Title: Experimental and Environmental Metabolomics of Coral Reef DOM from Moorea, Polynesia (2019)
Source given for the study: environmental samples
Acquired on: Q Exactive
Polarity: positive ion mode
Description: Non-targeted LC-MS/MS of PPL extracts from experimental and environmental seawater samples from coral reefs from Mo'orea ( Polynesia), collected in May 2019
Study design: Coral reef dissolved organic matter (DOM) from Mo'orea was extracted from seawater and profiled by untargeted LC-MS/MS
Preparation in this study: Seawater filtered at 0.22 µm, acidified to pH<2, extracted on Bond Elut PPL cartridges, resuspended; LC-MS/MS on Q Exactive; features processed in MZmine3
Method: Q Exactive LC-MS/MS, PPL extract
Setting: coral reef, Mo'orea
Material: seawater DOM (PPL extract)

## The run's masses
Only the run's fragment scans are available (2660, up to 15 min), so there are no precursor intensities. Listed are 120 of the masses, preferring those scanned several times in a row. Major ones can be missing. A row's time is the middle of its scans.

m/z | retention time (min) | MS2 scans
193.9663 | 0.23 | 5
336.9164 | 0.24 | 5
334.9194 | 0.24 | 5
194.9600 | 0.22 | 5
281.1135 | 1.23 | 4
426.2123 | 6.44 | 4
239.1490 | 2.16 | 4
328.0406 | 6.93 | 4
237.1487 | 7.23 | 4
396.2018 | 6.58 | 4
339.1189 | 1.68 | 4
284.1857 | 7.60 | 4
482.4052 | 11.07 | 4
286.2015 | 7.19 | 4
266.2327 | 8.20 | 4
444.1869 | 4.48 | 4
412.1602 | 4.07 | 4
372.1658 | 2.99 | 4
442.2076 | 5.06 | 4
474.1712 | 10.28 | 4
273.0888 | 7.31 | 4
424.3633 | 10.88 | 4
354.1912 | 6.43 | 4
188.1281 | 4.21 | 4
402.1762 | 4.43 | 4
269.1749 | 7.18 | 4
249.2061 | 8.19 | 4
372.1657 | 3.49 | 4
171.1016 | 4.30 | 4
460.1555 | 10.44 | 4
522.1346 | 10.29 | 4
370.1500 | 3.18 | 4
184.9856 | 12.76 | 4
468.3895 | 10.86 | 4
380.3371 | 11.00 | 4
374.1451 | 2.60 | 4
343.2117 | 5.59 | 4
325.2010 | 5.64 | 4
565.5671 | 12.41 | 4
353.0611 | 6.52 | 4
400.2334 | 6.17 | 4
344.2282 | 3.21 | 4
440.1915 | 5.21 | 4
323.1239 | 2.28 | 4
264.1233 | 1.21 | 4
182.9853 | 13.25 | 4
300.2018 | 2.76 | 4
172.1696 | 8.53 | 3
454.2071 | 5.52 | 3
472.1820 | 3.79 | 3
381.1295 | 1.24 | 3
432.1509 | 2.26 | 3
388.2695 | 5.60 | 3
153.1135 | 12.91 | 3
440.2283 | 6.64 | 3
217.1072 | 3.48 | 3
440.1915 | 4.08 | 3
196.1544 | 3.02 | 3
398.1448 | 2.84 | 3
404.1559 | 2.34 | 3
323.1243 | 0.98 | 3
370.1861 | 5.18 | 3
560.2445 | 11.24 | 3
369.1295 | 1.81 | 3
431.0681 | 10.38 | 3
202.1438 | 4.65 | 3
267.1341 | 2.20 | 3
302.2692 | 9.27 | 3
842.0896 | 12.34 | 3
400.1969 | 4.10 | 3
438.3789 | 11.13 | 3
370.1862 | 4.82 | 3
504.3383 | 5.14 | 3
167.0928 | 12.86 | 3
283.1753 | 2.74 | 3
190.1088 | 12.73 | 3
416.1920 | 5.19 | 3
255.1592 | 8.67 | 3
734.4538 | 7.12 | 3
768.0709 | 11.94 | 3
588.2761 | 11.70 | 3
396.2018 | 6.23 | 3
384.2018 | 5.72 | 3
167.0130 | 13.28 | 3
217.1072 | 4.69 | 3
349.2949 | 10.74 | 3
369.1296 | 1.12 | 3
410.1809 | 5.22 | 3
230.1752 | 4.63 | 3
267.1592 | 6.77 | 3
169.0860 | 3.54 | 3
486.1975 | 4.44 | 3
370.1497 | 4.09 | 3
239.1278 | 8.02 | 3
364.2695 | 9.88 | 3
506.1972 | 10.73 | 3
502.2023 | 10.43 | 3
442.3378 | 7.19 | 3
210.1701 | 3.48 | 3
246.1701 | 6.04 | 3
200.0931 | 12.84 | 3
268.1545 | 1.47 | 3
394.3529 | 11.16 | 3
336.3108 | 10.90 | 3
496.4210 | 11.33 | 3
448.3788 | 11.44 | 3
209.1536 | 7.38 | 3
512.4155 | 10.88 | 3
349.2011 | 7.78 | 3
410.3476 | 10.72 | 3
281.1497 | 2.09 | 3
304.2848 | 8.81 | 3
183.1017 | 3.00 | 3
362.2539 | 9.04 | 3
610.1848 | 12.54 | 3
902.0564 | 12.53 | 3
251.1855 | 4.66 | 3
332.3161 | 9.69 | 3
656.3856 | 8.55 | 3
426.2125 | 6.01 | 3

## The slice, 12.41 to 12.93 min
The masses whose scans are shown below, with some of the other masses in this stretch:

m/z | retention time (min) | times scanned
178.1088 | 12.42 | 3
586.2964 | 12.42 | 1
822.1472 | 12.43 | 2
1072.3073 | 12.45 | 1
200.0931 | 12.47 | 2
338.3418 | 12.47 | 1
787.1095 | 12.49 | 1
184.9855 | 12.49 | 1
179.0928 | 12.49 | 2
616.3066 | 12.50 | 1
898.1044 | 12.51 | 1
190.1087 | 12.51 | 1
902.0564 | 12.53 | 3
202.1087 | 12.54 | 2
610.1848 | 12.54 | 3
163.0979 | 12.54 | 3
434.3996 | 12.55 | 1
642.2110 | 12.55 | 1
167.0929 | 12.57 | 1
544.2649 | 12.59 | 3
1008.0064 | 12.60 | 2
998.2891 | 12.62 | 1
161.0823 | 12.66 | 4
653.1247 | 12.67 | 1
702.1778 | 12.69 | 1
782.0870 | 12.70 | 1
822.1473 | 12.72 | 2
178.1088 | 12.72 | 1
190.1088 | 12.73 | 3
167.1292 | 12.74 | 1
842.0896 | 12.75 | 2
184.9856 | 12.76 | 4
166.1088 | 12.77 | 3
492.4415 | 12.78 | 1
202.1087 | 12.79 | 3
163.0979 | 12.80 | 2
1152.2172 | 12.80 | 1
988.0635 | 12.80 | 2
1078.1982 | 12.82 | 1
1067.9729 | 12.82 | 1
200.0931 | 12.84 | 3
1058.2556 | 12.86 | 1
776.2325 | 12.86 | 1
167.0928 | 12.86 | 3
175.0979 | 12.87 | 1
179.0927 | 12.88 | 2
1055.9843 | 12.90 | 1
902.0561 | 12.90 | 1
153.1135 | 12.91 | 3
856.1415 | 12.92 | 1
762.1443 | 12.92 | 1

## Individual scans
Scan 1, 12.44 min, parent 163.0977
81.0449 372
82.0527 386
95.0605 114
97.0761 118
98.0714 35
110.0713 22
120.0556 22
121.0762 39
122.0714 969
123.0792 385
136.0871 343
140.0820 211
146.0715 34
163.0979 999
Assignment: Ion formula C8H11N4+; adduct and structure open. Confidence 1.00.
Peak formulas, by exact mass:
163.0979 = precursor
136.0871 = C7H10N3+ (loss of HCN)
123.0792 = C6H9N3+•
122.0714 = C6H8N3+ (loss of C2H3N)
121.0762 = C7H9N2+ (loss of CH2N2)
97.0761 = C5H9N2+ (loss of C3H2N2)
95.0605 = C5H7N2+ (loss of C3H4N2)
81.0449 = C4H5N2+ (loss of C4H6N2)

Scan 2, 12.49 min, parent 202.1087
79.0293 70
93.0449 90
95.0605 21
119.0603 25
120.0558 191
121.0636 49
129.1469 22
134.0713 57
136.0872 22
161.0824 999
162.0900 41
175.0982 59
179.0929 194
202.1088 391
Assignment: Ion formula C10H12N5+; adduct and structure open. Confidence 0.99.
Peak formulas, by exact mass:
202.1088 = precursor
175.0982 = C9H11N4+ (loss of HCN)
161.0824 = C8H9N4+ (loss of C2H3N)
134.0713 = C7H8N3+ (loss of C3H4N2)
120.0558 = C6H6N3+ (loss of C4H6N2)
93.0449 = C5H5N2+ (loss of C5H7N3)
79.0293 = C4H3N2+ (loss of C6H9N3)

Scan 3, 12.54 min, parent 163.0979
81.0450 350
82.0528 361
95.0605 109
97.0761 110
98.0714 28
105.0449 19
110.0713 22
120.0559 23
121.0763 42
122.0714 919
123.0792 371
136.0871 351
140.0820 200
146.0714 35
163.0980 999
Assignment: Ion formula C8H11N4+; adduct and structure open. Confidence 1.00.
Peak formulas, by exact mass:
163.0980 = precursor
136.0871 = C7H10N3+ (loss of HCN)
123.0792 = C6H9N3+•
122.0714 = C6H8N3+ (loss of C2H3N)
121.0763 = C7H9N2+ (loss of CH2N2)
97.0761 = C5H9N2+ (loss of C3H2N2)
95.0605 = C5H7N2+ (loss of C3H4N2)
81.0450 = C4H5N2+ (loss of C4H6N2)

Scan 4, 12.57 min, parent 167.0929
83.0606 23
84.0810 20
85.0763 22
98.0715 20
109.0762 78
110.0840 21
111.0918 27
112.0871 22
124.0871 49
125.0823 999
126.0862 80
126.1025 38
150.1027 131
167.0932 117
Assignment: Ion C7H11N4O+, likely [M+H]+ of C7H10N4O; structure open. Confidence 0.94. Likely class: Organonitrogen compounds.
Peak formulas, by exact mass:
167.0932 = precursor
125.0823 = C5H9N4+ (loss of C2H2O)
124.0871 = C6H10N3+ (loss of HNCO)
109.0762 = C6H9N2+ (loss of CH2N2O)
Chance of each structure for C7H10N4O [M+H]+:
CC(=O)Nc1nc(C)nc(C)n1 (in silico) (0.06)
CC(=O)Nc1nnc(C)c(C)n1 (in silico) (0.05)
N-[6-(methylamino)pyrimidin-4-yl]acetamide, CNc1cc(NC(C)=O)ncn1 (0.04)
other (0.85)

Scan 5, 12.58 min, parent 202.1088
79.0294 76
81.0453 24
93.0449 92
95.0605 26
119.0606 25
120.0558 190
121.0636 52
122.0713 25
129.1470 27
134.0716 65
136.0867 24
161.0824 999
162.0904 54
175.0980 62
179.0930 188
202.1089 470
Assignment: Ion formula C10H12N5+; adduct and structure open. Confidence 0.99.
Peak formulas, by exact mass:
202.1089 = precursor
175.0980 = C9H11N4+ (loss of HCN)
161.0824 = C8H9N4+ (loss of C2H3N)
134.0716 = C7H8N3+ (loss of C3H4N2)
120.0558 = C6H6N3+ (loss of C4H6N2)
93.0449 = C5H5N2+ (loss of C5H7N3)
79.0294 = C4H3N2+ (loss of C6H9N3)

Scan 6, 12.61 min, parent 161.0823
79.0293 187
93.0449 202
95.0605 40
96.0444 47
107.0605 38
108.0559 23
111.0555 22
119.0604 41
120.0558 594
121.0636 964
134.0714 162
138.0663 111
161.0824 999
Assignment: Ion formula C8H9N4+; adduct and structure open. Confidence 1.00.
Peak formulas, by exact mass:
161.0824 = precursor
134.0714 = C7H8N3+ (loss of HCN)
121.0636 = C6H7N3+•
120.0558 = C6H6N3+ (loss of C2H3N)
119.0604 = C7H7N2+ (loss of CH2N2)
95.0605 = C5H7N2+ (loss of C3H2N2)
93.0449 = C5H5N2+ (loss of C3H4N2)
79.0293 = C4H3N2+ (loss of C4H6N2)

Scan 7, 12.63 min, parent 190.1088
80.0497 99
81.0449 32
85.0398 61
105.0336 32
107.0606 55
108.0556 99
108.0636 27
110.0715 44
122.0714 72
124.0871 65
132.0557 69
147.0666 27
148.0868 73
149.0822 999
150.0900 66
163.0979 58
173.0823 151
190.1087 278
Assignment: Ion formula C9H12N5+; adduct and structure open. Confidence 0.99.
Peak formulas, by exact mass:
190.1087 = precursor
173.0823 = C9H9N4+ (loss of NH3)
163.0979 = C8H11N4+ (loss of HCN)
149.0822 = C7H9N4+ (loss of C2H3N)
148.0868 = C8H10N3+ (loss of CH2N2)
132.0557 = C7H6N3+ (loss of C2H6N2)
124.0871 = C6H10N3+ (loss of C3H2N2)
122.0714 = C6H8N3+ (loss of C3H4N2)
110.0715 = C5H8N3+ (loss of C4H4N2)
108.0556 = C5H6N3+ (loss of C4H6N2)
107.0606 = C6H7N2+ (loss of C3H5N3)
80.0497 = C5H6N+ (loss of C4H6N4)

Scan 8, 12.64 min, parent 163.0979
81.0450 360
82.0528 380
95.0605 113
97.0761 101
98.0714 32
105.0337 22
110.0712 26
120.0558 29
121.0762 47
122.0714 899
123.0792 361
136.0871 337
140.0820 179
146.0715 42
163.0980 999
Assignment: Ion formula C8H11N4+; adduct and structure open. Confidence 1.00.
Peak formulas, by exact mass:
163.0980 = precursor
146.0715 = C8H8N3+ (loss of NH3)
136.0871 = C7H10N3+ (loss of HCN)
123.0792 = C6H9N3+•
122.0714 = C6H8N3+ (loss of C2H3N)
121.0762 = C7H9N2+ (loss of CH2N2)
97.0761 = C5H9N2+ (loss of C3H2N2)
95.0605 = C5H7N2+ (loss of C3H4N2)
81.0450 = C4H5N2+ (loss of C4H6N2)

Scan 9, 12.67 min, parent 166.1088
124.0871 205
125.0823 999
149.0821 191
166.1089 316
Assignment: Ion formula C7H12N5+; adduct and structure open. Confidence 1.00.
Peak formulas, by exact mass:
166.1089 = precursor
149.0821 = C7H9N4+ (loss of NH3)
125.0823 = C5H9N4+ (loss of C2H3N)
124.0871 = C6H10N3+ (loss of CH2N2)

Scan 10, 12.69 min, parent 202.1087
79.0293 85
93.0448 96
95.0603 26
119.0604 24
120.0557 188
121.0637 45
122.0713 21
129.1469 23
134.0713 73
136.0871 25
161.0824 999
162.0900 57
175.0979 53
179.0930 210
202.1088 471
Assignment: Ion formula C10H12N5+; adduct and structure open. Confidence 0.99.
Peak formulas, by exact mass:
202.1088 = precursor
175.0979 = C9H11N4+ (loss of HCN)
161.0824 = C8H9N4+ (loss of C2H3N)
134.0713 = C7H8N3+ (loss of C3H4N2)
120.0557 = C6H6N3+ (loss of C4H6N2)
93.0448 = C5H5N2+ (loss of C5H7N3)
79.0293 = C4H3N2+ (loss of C6H9N3)

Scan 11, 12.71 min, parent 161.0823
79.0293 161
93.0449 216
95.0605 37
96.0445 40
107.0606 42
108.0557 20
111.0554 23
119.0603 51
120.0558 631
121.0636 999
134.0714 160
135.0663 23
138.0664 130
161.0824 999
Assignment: Ion formula C8H9N4+; adduct and structure open. Confidence 1.00.
Peak formulas, by exact mass:
161.0824 = precursor
134.0714 = C7H8N3+ (loss of HCN)
121.0636 = C6H7N3+•
120.0558 = C6H6N3+ (loss of C2H3N)
119.0603 = C7H7N2+ (loss of CH2N2)
107.0606 = C6H7N2+ (loss of C2H2N2)
93.0449 = C5H5N2+ (loss of C3H4N2)
79.0293 = C4H3N2+ (loss of C4H6N2)

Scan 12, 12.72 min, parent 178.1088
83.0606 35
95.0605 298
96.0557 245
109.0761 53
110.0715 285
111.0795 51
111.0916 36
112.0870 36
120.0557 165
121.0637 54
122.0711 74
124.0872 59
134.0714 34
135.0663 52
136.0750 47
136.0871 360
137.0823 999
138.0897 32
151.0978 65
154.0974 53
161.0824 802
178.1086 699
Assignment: Ion formula C8H12N5+; adduct and structure open. Confidence 1.00.
Peak formulas, by exact mass:
178.1086 = precursor
161.0824 = C8H9N4+ (loss of NH3)
151.0978 = C7H11N4+ (loss of HCN)
137.0823 = C6H9N4+ (loss of C2H3N)
136.0871 = C7H10N3+ (loss of CH2N2)
135.0663 = C6H7N4+ (loss of C2H5N)
124.0872 = C6H10N3+ (loss of C2H2N2)
122.0711 = C6H8N3+ (loss of C2H4N2)
120.0557 = C6H6N3+ (loss of C2H6N2)
110.0715 = C5H8N3+ (loss of C3H4N2)
109.0761 = C6H9N2+ (loss of C2H3N3)
96.0557 = C4H6N3+ (loss of C4H6N2)
95.0605 = C5H7N2+ (loss of C3H5N3)

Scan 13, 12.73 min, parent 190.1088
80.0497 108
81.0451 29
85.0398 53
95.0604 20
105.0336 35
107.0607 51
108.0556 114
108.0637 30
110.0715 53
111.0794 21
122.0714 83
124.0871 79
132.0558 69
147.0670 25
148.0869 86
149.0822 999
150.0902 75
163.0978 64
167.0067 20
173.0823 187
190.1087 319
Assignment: Ion formula C9H12N5+; adduct and structure open. Confidence 0.99.
Peak formulas, by exact mass:
190.1087 = precursor
173.0823 = C9H9N4+ (loss of NH3)
163.0978 = C8H11N4+ (loss of HCN)
149.0822 = C7H9N4+ (loss of C2H3N)
148.0869 = C8H10N3+ (loss of CH2N2)
132.0558 = C7H6N3+ (loss of C2H6N2)
124.0871 = C6H10N3+ (loss of C3H2N2)
122.0714 = C6H8N3+ (loss of C3H4N2)
110.0715 = C5H8N3+ (loss of C4H4N2)
108.0556 = C5H6N3+ (loss of C4H6N2)
107.0607 = C6H7N2+ (loss of C3H5N3)
80.0497 = C5H6N+ (loss of C4H6N4)

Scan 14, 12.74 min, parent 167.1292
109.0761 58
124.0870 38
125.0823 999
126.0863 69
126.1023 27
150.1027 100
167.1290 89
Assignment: Ion formula C8H15N4+; adduct and structure open. Confidence 1.00.
Peak formulas, by exact mass:
167.1290 = precursor
150.1027 = C8H12N3+ (loss of NH3)
125.0823 = C5H9N4+ (loss of C3H6)
109.0761 = C6H9N2+ (loss of C2H6N2)

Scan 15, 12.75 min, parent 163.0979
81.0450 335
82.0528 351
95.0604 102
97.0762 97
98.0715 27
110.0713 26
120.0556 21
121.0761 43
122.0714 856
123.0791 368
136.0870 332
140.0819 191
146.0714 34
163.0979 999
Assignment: Ion formula C8H11N4+; adduct and structure open. Confidence 1.00.
Peak formulas, by exact mass:
163.0979 = precursor
146.0714 = C8H8N3+ (loss of NH3)
136.0870 = C7H10N3+ (loss of HCN)
123.0791 = C6H9N3+•
122.0714 = C6H8N3+ (loss of C2H3N)
121.0761 = C7H9N2+ (loss of CH2N2)
97.0762 = C5H9N2+ (loss of C3H2N2)
95.0604 = C5H7N2+ (loss of C3H4N2)
81.0450 = C4H5N2+ (loss of C4H6N2)

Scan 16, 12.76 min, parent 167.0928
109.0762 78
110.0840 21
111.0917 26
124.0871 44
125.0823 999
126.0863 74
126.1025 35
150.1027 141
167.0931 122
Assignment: Ion C7H11N4O+, likely [M+H]+ of C7H10N4O; structure open. Confidence 0.94.
Peak formulas, by exact mass:
167.0931 = precursor
125.0823 = C5H9N4+ (loss of C2H2O)
124.0871 = C6H10N3+ (loss of HNCO)
109.0762 = C6H9N2+ (loss of CH2N2O)
Chance of each structure for C7H10N4O [M+H]+:
CC(=O)Nc1nc(C)nc(C)n1 (in silico) (0.06)
CC(=O)Nc1nnc(C)c(C)n1 (in silico) (0.05)
N-[6-(methylamino)pyrimidin-4-yl]acetamide, CNc1cc(NC(C)=O)ncn1 (0.04)
other (0.85)

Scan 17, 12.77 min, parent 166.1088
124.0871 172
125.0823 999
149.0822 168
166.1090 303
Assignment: Ion formula C7H12N5+; adduct and structure open. Confidence 1.00.
Peak formulas, by exact mass:
166.1090 = precursor
149.0822 = C7H9N4+ (loss of NH3)
125.0823 = C5H9N4+ (loss of C2H3N)
124.0871 = C6H10N3+ (loss of CH2N2)

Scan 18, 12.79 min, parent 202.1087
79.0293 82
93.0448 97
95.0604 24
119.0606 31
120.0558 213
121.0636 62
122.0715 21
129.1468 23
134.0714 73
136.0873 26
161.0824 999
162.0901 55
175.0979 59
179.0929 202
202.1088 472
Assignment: Ion formula C10H12N5+; adduct and structure open. Confidence 0.99.
Peak formulas, by exact mass:
202.1088 = precursor
175.0979 = C9H11N4+ (loss of HCN)
161.0824 = C8H9N4+ (loss of C2H3N)
134.0714 = C7H8N3+ (loss of C3H4N2)
120.0558 = C6H6N3+ (loss of C4H6N2)
93.0448 = C5H5N2+ (loss of C5H7N3)
79.0293 = C4H3N2+ (loss of C6H9N3)

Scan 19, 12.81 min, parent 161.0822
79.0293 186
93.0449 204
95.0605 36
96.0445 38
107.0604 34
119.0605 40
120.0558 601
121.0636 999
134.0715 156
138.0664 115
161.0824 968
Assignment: Ion formula C8H9N4+; adduct and structure open. Confidence 1.00.
Peak formulas, by exact mass:
161.0824 = precursor
134.0715 = C7H8N3+ (loss of HCN)
121.0636 = C6H7N3+•
120.0558 = C6H6N3+ (loss of C2H3N)
93.0449 = C5H5N2+ (loss of C3H4N2)
79.0293 = C4H3N2+ (loss of C4H6N2)

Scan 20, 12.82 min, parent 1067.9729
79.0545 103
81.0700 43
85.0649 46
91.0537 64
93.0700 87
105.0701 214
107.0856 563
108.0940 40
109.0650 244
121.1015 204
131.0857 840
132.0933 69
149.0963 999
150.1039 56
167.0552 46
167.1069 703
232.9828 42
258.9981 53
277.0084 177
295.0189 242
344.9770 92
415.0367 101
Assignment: By mass alone: 167.1069 C10H15O2+, 149.0963 C10H13O+, 131.0857 C10H11+, 121.1015 C9H13+, 109.0650 C7H9O+, 107.0856 C8H11+, 105.0701 C8H9+, 93.0700 C7H9+, 79.0545 C6H7+.

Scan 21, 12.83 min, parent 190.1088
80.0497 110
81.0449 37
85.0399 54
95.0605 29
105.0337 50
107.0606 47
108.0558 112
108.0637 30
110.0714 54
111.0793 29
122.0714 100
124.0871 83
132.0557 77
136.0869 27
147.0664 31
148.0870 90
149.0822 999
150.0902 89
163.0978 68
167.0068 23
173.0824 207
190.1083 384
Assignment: Ion formula C9H12N5+; adduct and structure open. Confidence 0.99.
Peak formulas, by exact mass:
190.1083 = precursor
173.0824 = C9H9N4+ (loss of NH3)
163.0978 = C8H11N4+ (loss of HCN)
149.0822 = C7H9N4+ (loss of C2H3N)
148.0870 = C8H10N3+ (loss of CH2N2)
132.0557 = C7H6N3+ (loss of C2H6N2)
124.0871 = C6H10N3+ (loss of C3H2N2)
122.0714 = C6H8N3+ (loss of C3H4N2)
110.0714 = C5H8N3+ (loss of C4H4N2)
108.0558 = C5H6N3+ (loss of C4H6N2)
107.0606 = C6H7N2+ (loss of C3H5N3)
80.0497 = C5H6N+ (loss of C4H6N4)

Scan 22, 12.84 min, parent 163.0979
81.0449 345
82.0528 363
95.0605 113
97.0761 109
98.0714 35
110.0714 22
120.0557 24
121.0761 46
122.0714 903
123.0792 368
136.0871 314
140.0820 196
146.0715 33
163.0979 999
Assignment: Ion formula C8H11N4+; adduct and structure open. Confidence 1.00.
Peak formulas, by exact mass:
163.0979 = precursor
136.0871 = C7H10N3+ (loss of HCN)
123.0792 = C6H9N3+•
122.0714 = C6H8N3+ (loss of C2H3N)
121.0761 = C7H9N2+ (loss of CH2N2)
97.0761 = C5H9N2+ (loss of C3H2N2)
95.0605 = C5H7N2+ (loss of C3H4N2)
81.0449 = C4H5N2+ (loss of C4H6N2)

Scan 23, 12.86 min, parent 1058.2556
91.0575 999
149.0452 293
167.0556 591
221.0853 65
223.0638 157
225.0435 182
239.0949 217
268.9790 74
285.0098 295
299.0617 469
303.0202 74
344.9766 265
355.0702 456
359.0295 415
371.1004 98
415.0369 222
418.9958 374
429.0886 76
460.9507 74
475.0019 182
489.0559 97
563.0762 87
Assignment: Reads as siloxane background ion. Confidence 0.95.

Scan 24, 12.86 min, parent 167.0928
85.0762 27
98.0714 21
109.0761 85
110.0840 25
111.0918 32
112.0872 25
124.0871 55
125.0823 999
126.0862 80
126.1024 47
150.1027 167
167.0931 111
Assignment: Ion C7H11N4O+, likely [M+H]+ of C7H10N4O; structure open. Confidence 0.94. Likely class: Organonitrogen compounds.
Peak formulas, by exact mass:
167.0931 = precursor
125.0823 = C5H9N4+ (loss of C2H2O)
124.0871 = C6H10N3+ (loss of HNCO)
109.0761 = C6H9N2+ (loss of CH2N2O)
Chance of each structure for C7H10N4O [M+H]+:
CC(=O)Nc1nc(C)nc(C)n1 (in silico) (0.06)
CC(=O)Nc1nnc(C)c(C)n1 (in silico) (0.05)
N-[6-(methylamino)pyrimidin-4-yl]acetamide, CNc1cc(NC(C)=O)ncn1 (0.04)
other (0.85)

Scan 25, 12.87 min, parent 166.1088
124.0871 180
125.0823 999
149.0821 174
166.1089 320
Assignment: Ion formula C7H12N5+; adduct and structure open. Confidence 1.00.
Peak formulas, by exact mass:
166.1089 = precursor
149.0821 = C7H9N4+ (loss of NH3)
125.0823 = C5H9N4+ (loss of C2H3N)
124.0871 = C6H10N3+ (loss of CH2N2)

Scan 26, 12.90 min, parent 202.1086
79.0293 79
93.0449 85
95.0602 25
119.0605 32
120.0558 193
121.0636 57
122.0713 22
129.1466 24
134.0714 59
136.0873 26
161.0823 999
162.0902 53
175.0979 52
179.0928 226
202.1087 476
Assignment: Ion formula C10H12N5+; adduct and structure open. Confidence 0.99.
Peak formulas, by exact mass:
202.1087 = precursor
175.0979 = C9H11N4+ (loss of HCN)
161.0823 = C8H9N4+ (loss of C2H3N)
134.0714 = C7H8N3+ (loss of C3H4N2)
120.0558 = C6H6N3+ (loss of C4H6N2)
93.0449 = C5H5N2+ (loss of C5H7N3)
79.0293 = C4H3N2+ (loss of C6H9N3)

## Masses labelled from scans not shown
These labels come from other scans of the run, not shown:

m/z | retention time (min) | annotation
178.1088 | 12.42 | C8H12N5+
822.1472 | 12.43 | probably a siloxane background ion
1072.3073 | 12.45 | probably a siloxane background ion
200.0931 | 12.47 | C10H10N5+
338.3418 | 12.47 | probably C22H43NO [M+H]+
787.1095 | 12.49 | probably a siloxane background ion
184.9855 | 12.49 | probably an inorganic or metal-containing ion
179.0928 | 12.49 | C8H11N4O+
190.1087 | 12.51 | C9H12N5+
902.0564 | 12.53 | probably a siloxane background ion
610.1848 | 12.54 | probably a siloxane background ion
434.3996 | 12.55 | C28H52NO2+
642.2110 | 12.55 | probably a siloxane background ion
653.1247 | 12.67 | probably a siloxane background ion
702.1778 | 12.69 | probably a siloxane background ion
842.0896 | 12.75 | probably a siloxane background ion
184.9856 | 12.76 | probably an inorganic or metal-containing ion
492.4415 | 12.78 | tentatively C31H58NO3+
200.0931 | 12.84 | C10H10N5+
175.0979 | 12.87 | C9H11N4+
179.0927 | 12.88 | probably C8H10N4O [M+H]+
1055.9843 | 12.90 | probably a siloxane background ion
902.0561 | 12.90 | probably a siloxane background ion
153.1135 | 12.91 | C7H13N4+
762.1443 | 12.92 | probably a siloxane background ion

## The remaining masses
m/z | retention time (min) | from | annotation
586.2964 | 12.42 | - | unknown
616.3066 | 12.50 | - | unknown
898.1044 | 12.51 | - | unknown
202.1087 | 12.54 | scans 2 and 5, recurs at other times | C10H12N5+ (perhaps background, or a peak's tail)
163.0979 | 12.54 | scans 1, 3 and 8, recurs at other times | C8H11N4+ (perhaps background, or a peak's tail)
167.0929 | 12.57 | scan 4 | probably C7H10N4O [M+H]+
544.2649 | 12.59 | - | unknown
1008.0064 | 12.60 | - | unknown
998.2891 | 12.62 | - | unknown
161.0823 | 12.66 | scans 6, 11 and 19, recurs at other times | C8H9N4+ (perhaps background, or a peak's tail)
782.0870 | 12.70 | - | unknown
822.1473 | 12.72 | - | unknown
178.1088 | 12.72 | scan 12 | C8H12N5+
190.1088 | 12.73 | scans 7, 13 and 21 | C9H12N5+
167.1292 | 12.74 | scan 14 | C8H15N4+
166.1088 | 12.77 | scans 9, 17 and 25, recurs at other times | C7H12N5+ (perhaps background, or a peak's tail)
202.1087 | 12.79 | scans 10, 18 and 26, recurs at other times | C10H12N5+ (perhaps background, or a peak's tail)
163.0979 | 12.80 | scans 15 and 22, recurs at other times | C8H11N4+ (perhaps background, or a peak's tail)
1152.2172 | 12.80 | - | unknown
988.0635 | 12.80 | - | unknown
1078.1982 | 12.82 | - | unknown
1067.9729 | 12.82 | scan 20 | unknown
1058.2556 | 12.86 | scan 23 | probably a siloxane background ion
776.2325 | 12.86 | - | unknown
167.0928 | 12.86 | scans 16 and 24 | probably C7H10N4O [M+H]+
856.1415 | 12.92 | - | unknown